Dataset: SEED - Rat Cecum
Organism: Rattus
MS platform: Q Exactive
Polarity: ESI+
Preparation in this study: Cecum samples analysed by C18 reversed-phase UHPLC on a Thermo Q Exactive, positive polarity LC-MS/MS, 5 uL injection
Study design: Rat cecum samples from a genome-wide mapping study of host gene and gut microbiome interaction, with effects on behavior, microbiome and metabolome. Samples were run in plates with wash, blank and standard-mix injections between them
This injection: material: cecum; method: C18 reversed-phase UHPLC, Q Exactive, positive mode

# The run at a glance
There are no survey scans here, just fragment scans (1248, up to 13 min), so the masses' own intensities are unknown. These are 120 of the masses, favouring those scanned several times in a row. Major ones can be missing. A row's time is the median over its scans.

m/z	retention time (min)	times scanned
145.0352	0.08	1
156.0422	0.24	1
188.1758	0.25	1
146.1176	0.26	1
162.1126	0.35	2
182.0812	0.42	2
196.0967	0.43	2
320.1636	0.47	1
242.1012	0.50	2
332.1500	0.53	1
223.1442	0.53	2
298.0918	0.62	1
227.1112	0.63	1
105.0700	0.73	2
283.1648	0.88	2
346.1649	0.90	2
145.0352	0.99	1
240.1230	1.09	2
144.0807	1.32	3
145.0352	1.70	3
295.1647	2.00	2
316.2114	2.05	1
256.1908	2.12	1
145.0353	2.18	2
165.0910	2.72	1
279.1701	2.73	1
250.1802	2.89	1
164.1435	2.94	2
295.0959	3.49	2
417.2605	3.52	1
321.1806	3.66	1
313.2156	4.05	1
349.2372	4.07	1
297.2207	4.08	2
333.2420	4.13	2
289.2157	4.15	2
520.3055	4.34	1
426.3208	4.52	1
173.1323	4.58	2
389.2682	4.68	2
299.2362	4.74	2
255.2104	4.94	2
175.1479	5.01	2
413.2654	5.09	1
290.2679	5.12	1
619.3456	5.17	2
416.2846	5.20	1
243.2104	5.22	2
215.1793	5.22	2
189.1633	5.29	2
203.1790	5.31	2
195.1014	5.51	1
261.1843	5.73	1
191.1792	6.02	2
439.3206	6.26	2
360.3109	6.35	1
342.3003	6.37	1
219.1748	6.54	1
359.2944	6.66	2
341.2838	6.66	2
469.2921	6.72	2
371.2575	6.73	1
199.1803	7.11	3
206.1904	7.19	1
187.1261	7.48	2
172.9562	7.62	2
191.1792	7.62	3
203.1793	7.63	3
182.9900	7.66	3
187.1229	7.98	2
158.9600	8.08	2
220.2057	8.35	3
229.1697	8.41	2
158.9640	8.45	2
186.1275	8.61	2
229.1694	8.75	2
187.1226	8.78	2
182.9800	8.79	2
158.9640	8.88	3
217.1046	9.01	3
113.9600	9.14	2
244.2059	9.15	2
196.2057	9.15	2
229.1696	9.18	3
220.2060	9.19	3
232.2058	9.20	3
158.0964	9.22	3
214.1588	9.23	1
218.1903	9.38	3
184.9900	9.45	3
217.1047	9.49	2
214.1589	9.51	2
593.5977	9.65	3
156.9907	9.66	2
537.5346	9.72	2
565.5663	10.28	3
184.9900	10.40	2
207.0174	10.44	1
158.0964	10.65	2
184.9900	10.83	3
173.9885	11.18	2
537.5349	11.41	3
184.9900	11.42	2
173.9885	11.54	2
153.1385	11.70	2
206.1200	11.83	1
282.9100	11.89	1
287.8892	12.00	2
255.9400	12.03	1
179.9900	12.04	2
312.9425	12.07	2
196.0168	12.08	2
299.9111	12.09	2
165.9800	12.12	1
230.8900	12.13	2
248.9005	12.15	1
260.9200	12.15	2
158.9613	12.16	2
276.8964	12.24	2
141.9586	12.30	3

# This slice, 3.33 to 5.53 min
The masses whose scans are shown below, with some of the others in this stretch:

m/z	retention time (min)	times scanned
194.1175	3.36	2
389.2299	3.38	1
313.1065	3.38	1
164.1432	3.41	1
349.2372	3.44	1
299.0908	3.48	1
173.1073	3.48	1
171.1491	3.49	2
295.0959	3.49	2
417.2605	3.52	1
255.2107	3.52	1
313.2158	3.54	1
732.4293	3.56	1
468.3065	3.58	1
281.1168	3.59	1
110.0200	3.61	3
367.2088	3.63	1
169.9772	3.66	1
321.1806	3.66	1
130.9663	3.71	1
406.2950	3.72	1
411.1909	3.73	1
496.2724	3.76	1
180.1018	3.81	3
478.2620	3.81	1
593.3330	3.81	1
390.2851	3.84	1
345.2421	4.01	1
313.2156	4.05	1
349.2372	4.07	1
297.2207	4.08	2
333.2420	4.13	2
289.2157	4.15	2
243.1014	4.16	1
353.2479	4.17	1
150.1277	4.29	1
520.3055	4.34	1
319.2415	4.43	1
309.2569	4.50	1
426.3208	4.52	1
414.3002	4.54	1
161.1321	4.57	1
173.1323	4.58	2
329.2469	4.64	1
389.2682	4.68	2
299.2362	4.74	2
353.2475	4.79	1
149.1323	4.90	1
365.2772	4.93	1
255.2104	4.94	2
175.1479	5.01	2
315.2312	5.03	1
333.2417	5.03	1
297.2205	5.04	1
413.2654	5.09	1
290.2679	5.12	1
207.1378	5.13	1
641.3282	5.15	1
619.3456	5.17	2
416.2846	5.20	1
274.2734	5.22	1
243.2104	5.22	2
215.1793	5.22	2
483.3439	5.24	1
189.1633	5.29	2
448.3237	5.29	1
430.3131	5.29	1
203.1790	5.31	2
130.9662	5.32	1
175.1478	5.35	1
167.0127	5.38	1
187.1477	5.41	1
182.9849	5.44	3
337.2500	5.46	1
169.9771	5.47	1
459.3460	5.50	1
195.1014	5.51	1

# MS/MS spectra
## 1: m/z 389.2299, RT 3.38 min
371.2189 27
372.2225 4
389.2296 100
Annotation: C21H34NaO5+; most likely C21H34O5 as [M+Na]+. No structure assigned. Estimated probability 0.85.
Peak assignments: 389.2296 C21H34NaO5+ (precursor); 371.2189 C21H32NaO4+ (H2O lost)
Structure candidates for C21H34O5 [M+Na]+, most likely first: Arbaprostil, CCCCCC(C)(O)C=CC1C(O)CC(=O)C1CC=CCCCC(=O)O: 44%; 15(R)-15-methyl Prostaglandin D2, CCCCCC(C)(O)C=CC1C(=O)CC(O)C1CC=CCCCC(=O)O: 8%; CCCCC(C)C(O)C=CC1C(O)CC(=O)C1CC=CCCCC(=O)O: 6%; not listed: 42%

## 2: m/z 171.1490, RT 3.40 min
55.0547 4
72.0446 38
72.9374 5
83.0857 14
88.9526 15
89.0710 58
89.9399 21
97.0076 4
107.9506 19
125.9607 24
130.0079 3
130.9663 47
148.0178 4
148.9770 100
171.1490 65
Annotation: Ion formula probably C9H19N2O+. Much of the strong signal is not assigned to this ion.

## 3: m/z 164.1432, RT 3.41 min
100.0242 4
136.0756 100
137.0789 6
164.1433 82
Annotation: Composition C11H18N+; not identified further.

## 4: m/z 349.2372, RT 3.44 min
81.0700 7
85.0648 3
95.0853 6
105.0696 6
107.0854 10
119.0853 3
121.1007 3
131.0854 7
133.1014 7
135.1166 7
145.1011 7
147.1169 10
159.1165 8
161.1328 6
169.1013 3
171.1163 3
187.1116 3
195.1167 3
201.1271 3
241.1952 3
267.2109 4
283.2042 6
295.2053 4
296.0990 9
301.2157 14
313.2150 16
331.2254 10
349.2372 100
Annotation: [M+H]+ of C21H32O4; a weak lead is Alfadolone, CC12CC(=O)C3C(CCC4CC(O)CCC43C)C1CCC2C(=O)CO or something close to it. Estimated probability 0.59.
Peak assignments: 349.2372 C21H33O4+ (precursor); 331.2254 C21H31O3+ (H2O lost); 313.2150 C21H29O2+ (2 H2O lost); 301.2157 C20H29O2+ (CH4O2 lost); 295.2053 C21H27O+ (3 H2O lost); 267.2109 C20H27+; 241.1952 C18H25+ (C3H8O4 lost); 201.1271 C14H17O+ (C7H16O3 lost); 187.1116 C13H15O+ (C8H18O3 lost); 171.1163 C13H15+ (C8H18O4 lost); 169.1013 C13H13+; 161.1328 C12H17+ (C9H16O4 lost); 159.1165 C12H15+ (C9H18O4 lost); 147.1169 C11H15+; 145.1011 C11H13+; 135.1166 C10H15+; 133.1014 C10H13+; 131.0854 C10H11+; 121.1007 C9H13+; 119.0853 C9H11+; 107.0854 C8H11+; 105.0696 C8H9+; 95.0853 C7H11+; 85.0648 C5H9O+; 81.0700 C6H9+
Structure candidates for C21H32O4 [M+H]+, most likely first: Alfadolone, CC12CC(=O)C3C(CCC4CC(O)CCC43C)C1CCC2C(=O)CO: 21%; CC1(O)CCC2C(CCC3C2C(=O)CC2(C)C(C(=O)CO)CCC32)C1: 8%; CC12CCCCC1CCC1C2C2CC3(C(O)O2)C(C(=O)CO)CCC13: 7%; CC(=O)C1(O)CCC2C3CCC4CC(O)CCC4(C)C3C(=O)CC21C: 5%; not listed: 59%

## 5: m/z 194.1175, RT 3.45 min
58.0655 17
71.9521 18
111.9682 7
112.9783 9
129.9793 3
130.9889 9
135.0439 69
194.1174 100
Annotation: C11H16NO2+; most likely C11H16NO2 as [M]+. No structure assigned. Estimated probability 0.81.
Peak assignments: 194.1174 C11H16NO2+ (precursor); 135.0439 C8H7O2+ (C3H9N lost); 58.0655 C3H8N+ (C8H8O2 lost)
Structure candidates for C11H16NO2 [M]+, most likely first: (4-carboxyphenyl)methyl-trimethylazanium, C[N+](C)(C)Cc1ccc(C(=O)O)cc1: 48%; (3-carboxyphenyl)methyl-trimethylazanium, C[N+](C)(C)Cc1cccc(C(=O)O)c1: 3%; not listed: 49%

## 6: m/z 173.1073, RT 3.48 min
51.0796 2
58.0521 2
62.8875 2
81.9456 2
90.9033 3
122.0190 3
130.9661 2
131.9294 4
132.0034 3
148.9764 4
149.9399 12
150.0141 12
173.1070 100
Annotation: Likely inorganic or metal-containing ion. This scan alone may not settle the call. Estimated probability 0.78.

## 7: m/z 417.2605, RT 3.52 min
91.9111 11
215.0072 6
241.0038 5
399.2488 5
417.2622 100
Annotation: Ion formula probably C23H38NaO5+. This scan alone may not settle the call.

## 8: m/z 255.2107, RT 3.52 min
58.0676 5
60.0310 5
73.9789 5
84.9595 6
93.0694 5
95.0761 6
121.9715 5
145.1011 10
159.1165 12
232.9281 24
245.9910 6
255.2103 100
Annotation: Composition C19H27+; not identified further. This scan alone may not settle the call.

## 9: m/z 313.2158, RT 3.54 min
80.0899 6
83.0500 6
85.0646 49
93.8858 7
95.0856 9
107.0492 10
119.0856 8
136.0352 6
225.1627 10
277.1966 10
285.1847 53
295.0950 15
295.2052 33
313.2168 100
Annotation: Tentatively dydrogesterone, CC(=O)C1CCC2C3C=CC4=CC(=O)CCC4(C)C3CCC12C (C21H28O2, [M+H]+). Estimated probability 0.54.
Peak assignments: 313.2168 C21H29O2+ (precursor); 295.2052 C21H27O+ (H2O lost); 285.1847 C19H25O2+ (C2H4 lost); 119.0856 C9H11+ (C12H18O2 lost); 107.0492 C7H7O+; 95.0856 C7H11+; 85.0646 C5H9O+; 83.0500 C5H7O+
Structure candidates, most likely first: dydrogesterone, CC(=O)C1CCC2C3C=CC4=CC(=O)CCC4(C)C3CCC12C as [M+H]+: 54%; CC(=O)C1CCC2C3C(=O)C=C4C=CCCC4(C)C3CCC12C as [M+H]+: 16%; C=C1CC2C(CCC3(C)C(C(C)=O)CCC23)C2CCC(=O)C=C12 as [M+H]+: 5%; 6beta-hydroxyprogesterone, CC(=O)C1CCC2C3CC(O)C4=CC(=O)CCC4(C)C3CCC12C as [M+H-H2O]+: 4%; not listed: 21%

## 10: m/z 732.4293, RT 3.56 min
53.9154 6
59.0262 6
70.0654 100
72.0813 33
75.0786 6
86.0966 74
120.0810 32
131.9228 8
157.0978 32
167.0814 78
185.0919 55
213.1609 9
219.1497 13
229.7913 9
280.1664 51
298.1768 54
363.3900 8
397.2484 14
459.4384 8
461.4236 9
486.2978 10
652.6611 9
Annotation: C36H58N7O9+; most likely C36H57N7O9 as [M+H]+. No structure assigned. Estimated probability 0.88.
Peak assignments: 397.2484 C24H33N2O3+; 219.1497 C13H19N2O+; 185.0919 C8H13N2O3+; 167.0814 C8H11N2O2+; 157.0978 C7H13N2O2+; 120.0810 C8H10N+; 86.0966 C5H12N+; 72.0813 C4H10N+; 70.0654 C4H8N+

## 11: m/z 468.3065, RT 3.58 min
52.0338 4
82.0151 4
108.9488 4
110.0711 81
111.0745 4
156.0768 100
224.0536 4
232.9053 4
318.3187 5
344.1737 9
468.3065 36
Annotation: Ion formula probably C24H42N3O6+. Estimated probability 0.65.
Peak assignments: 468.3065 C24H42N3O6+ (precursor); 156.0768 C6H10N3O2+; 110.0711 C5H8N3+

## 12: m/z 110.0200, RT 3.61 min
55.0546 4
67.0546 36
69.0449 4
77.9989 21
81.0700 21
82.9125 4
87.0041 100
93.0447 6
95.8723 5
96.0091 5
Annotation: Likely inorganic or metal-containing ion. This scan alone may not settle the call. Estimated probability 0.90.

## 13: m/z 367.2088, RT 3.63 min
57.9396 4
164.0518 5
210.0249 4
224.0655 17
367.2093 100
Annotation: Ion formula probably C18H32NaO6+. Estimated probability 0.64.

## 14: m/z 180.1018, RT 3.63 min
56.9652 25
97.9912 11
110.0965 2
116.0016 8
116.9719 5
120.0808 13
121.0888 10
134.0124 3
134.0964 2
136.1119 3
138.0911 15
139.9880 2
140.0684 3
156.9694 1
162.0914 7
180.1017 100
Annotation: Composition C10H14NO2+; not identified further.

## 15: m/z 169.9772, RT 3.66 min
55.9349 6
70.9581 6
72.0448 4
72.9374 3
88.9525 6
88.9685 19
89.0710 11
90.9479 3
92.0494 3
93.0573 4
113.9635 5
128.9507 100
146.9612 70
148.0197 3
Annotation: Likely inorganic or metal-containing ion. Estimated probability 0.80.

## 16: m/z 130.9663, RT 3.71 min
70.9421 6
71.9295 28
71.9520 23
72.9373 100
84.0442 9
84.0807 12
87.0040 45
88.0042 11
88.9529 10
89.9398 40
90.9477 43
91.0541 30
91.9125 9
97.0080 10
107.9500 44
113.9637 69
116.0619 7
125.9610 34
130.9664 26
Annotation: Likely inorganic or metal-containing ion. Estimated probability 0.80.

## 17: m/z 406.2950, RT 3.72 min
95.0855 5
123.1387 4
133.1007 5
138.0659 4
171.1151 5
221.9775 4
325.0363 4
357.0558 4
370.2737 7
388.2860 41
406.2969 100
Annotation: Composition C24H40NO4+; not identified further.

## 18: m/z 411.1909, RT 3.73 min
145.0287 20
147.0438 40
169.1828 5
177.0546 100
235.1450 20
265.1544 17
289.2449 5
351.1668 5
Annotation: Likely COc1cc(C=CC(=O)NCCCCNC(=O)C=Cc2ccc(O)cc2)ccc1O (C23H26N2O5, [M+H]+). Estimated probability 0.71. Class: Cinnamic acids and derivatives.
Peak assignments: 265.1544 C14H21N2O3+ (C9H6O2 lost); 235.1450 C13H19N2O2+ (C10H8O3 lost); 177.0546 C10H9O3+ feruloyl acylium; 147.0438 C9H7O2+ coumaroyl acylium; 145.0287 C9H5O2+
Structure candidates for C23H26N2O5 [M+H]+, most likely first: COc1cc(C=CC(=O)NCCCCNC(=O)C=Cc2ccc(O)cc2)ccc1O: 71%; Coumaroyl feruloylputrescine, COc1cc(C=CC(=O)N(CCCCN)C(=O)C=Cc2ccc(O)cc2)ccc1O: 4%; not listed: 25%

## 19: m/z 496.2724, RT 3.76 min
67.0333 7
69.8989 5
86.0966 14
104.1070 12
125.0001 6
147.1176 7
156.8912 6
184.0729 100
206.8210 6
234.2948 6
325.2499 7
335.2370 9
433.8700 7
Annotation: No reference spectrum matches. No confident formula. Small ions: 104.1070 C5H14NO+, 86.0966 C5H12N+.

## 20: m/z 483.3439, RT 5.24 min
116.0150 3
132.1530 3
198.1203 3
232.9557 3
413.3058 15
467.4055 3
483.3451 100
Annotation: Ion formula probably C29H48NaO4+. Estimated probability 0.70.
Peak assignments: 483.3451 C29H48NaO4+ (precursor); 413.3058 C27H41O3+

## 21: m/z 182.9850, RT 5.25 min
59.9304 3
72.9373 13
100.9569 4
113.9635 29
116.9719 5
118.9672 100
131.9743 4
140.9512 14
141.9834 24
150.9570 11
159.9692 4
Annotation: Likely inorganic or metal-containing ion. Estimated probability 0.80.

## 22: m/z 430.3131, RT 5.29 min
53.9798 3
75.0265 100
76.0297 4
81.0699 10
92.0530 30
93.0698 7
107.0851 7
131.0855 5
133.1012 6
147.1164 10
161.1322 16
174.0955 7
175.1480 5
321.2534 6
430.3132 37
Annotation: C27H44NOS+; most likely C27H47NO3S as [M+H-2H2O]+. No structure assigned. Estimated probability 0.78.
Peak assignments: 430.3132 C27H44NOS+ (precursor); 175.1480 C13H19+; 174.0955 C8H16NOS+; 161.1322 C12H17+; 147.1164 C11H15+; 133.1012 C10H13+; 131.0855 C10H11+; 107.0851 C8H11+; 93.0698 C7H9+; 92.0530 C3H10NS+; 81.0699 C6H9+; 75.0265 C3H7S+
Structure candidates for C27H47NO3S [M+H-2H2O]+, most likely first: CSCCNC(=O)CCC(C)C1CCC2C3C(O)CC4CC(O)CCC4(C)C3CCC12C: 24%; CSCCNC(=O)CCC(C)C1CCC2C3CC(O)C4CC(O)CCC4(C)C3CCC12C (in silico): 11%; CSCCNC(=O)CCC(C)C1CCC2C3CCC4CC(O)CCC4(C)C3CC(O)C12C: 4%; not listed: 61%

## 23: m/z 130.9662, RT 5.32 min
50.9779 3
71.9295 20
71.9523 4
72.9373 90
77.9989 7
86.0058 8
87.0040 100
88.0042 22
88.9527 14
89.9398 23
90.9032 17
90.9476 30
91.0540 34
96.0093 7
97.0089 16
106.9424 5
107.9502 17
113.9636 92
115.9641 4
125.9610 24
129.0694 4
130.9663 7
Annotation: Likely inorganic or metal-containing ion. Estimated probability 0.80.

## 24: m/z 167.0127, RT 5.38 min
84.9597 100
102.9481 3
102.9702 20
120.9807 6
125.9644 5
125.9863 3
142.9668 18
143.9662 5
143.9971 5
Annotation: Likely inorganic or metal-containing ion. Estimated probability 0.80.

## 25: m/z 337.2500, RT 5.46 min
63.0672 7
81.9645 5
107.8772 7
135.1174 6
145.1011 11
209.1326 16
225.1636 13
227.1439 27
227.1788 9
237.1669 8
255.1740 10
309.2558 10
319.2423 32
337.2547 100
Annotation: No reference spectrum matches. No confident formula. Losses from the precursor: CO to 309.2558. Small ions: 145.1011 C11H13+.

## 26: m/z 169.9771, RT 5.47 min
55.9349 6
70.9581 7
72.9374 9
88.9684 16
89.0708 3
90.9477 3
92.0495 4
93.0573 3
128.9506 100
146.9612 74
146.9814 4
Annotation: Likely inorganic or metal-containing ion. Estimated probability 0.80.

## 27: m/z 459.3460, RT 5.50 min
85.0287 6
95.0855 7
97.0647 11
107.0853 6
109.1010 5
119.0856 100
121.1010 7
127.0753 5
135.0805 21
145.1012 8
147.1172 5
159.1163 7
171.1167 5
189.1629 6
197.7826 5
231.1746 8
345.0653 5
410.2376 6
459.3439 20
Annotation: Ion formula probably C29H47O4+. Estimated probability 0.76.
Peak assignments: 459.3439 C29H47O4+ (precursor); 231.1746 C16H23O+; 189.1629 C14H21+; 171.1167 C13H15+; 159.1163 C12H15+; 147.1172 C11H15+; 145.1012 C11H13+; 135.0805 C9H11O+; 127.0753 C7H11O2+; 121.1010 C9H13+; 119.0856 C9H11+; 109.1010 C8H13+; 107.0853 C8H11+; 97.0647 C6H9O+; 95.0855 C7H11+; 85.0287 C4H5O2+

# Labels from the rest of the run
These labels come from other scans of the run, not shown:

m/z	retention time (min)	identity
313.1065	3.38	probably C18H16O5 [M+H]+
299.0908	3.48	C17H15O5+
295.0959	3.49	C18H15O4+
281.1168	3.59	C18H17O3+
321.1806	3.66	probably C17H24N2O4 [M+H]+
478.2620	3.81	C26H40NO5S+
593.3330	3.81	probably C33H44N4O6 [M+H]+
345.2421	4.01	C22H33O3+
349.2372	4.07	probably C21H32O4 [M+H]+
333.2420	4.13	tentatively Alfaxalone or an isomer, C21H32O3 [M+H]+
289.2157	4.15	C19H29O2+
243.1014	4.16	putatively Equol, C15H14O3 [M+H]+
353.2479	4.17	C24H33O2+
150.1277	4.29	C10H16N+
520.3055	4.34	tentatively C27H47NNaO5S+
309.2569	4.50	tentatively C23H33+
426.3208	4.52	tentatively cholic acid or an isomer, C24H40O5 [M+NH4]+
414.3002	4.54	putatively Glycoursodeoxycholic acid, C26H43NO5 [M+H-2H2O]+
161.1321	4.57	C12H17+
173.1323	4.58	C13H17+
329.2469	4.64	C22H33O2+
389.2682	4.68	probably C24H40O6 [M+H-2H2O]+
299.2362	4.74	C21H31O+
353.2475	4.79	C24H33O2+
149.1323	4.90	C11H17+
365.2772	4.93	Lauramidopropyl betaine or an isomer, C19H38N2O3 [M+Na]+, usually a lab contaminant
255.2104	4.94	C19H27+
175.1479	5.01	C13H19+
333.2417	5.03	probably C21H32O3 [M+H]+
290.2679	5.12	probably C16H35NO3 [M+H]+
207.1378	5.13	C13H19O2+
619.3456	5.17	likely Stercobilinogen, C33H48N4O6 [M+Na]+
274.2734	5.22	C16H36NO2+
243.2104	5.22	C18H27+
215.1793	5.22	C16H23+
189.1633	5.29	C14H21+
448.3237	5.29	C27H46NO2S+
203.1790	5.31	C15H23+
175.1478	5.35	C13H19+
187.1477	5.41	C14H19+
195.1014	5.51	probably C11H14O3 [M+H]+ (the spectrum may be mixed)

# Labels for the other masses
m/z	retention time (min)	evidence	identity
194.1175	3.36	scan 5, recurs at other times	probably C11H16NO2 [M]+ (perhaps background, or a peak's tail)
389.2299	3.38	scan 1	probably C21H34O5 [M+Na]+
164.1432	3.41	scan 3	probably C11H18N+
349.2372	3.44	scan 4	tentatively Alfadolone or an isomer, C21H32O4 [M+H]+
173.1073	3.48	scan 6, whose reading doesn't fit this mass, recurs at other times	unassigned (perhaps background, or a peak's tail)
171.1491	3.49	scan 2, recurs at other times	tentatively C9H19N2O+ (the spectrum may be mixed) (perhaps background, or a peak's tail)
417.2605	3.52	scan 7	tentatively C23H38NaO5+
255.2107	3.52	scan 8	probably C19H27+
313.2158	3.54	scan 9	tentatively dydrogesterone, C21H28O2 [M+H]+
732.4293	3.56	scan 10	probably C36H57N7O9 [M+H]+
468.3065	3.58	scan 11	tentatively C24H42N3O6+
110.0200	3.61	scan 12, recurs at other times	probably an inorganic or metal-containing ion (perhaps background, or a peak's tail)
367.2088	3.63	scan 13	tentatively C18H32NaO6+
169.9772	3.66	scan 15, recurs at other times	probably an inorganic or metal-containing ion (perhaps background, or a peak's tail)
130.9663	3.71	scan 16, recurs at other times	probably an inorganic or metal-containing ion (perhaps background, or a peak's tail)
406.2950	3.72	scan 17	probably C24H40NO4+
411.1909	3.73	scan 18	likely COc1cc(C=CC(=O)NCCCCNC(=O)C=Cc2ccc(O)cc2)ccc1O, C23H26N2O5 [M+H]+
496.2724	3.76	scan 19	unassigned
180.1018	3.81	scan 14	probably C10H14NO2+
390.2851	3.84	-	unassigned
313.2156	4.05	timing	probably [M+H-2H2O]+ of the molecule that gives 349.2372 (C21H32O4)
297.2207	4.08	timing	probably [M+H-2H2O]+ of the molecule that gives 333.2420 (tentatively Alfaxalone or an isomer)
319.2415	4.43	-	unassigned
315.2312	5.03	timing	probably [M+H-H2O]+ of the molecule that gives 333.2417 (C21H32O3)
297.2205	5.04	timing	probably [M+H-2H2O]+ of the molecule that gives 333.2417 (C21H32O3)
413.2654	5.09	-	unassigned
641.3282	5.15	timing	probably [M+2Na-H]+ of the molecule that gives 619.3456 (likely Stercobilinogen)
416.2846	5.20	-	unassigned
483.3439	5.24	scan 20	tentatively C29H48NaO4+
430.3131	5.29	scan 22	probably C27H47NO3S [M+H-2H2O]+
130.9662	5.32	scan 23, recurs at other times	probably an inorganic or metal-containing ion (perhaps background, or a peak's tail)
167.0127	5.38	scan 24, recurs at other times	probably an inorganic or metal-containing ion (perhaps background, or a peak's tail)
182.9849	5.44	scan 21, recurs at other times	probably an inorganic or metal-containing ion (perhaps background, or a peak's tail)
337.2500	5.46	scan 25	unassigned
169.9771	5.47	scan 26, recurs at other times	probably an inorganic or metal-containing ion (perhaps background, or a peak's tail)
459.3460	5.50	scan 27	tentatively C29H47O4+

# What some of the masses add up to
- At 4.07 min, 2 masses probably come from one molecule, C21H32O4: 349.2372 [M+H]+ and 313.2156 [M+H-2H2O]+.
- At 4.13 min, 2 masses probably come from one molecule, tentatively Alfaxalone or an isomer (C21H32O3): 333.2420 [M+H]+ and 297.2207 [M+H-2H2O]+.
- At 5.03 min, 3 masses probably come from one molecule, C21H32O3: 333.2417 [M+H]+, 315.2312 [M+H-H2O]+ and 297.2205 [M+H-2H2O]+.
- At 5.17 min, 2 masses probably come from one molecule, likely Stercobilinogen (C33H48N4O6): 619.3456 [M+Na]+ and 641.3282 [M+2Na-H]+.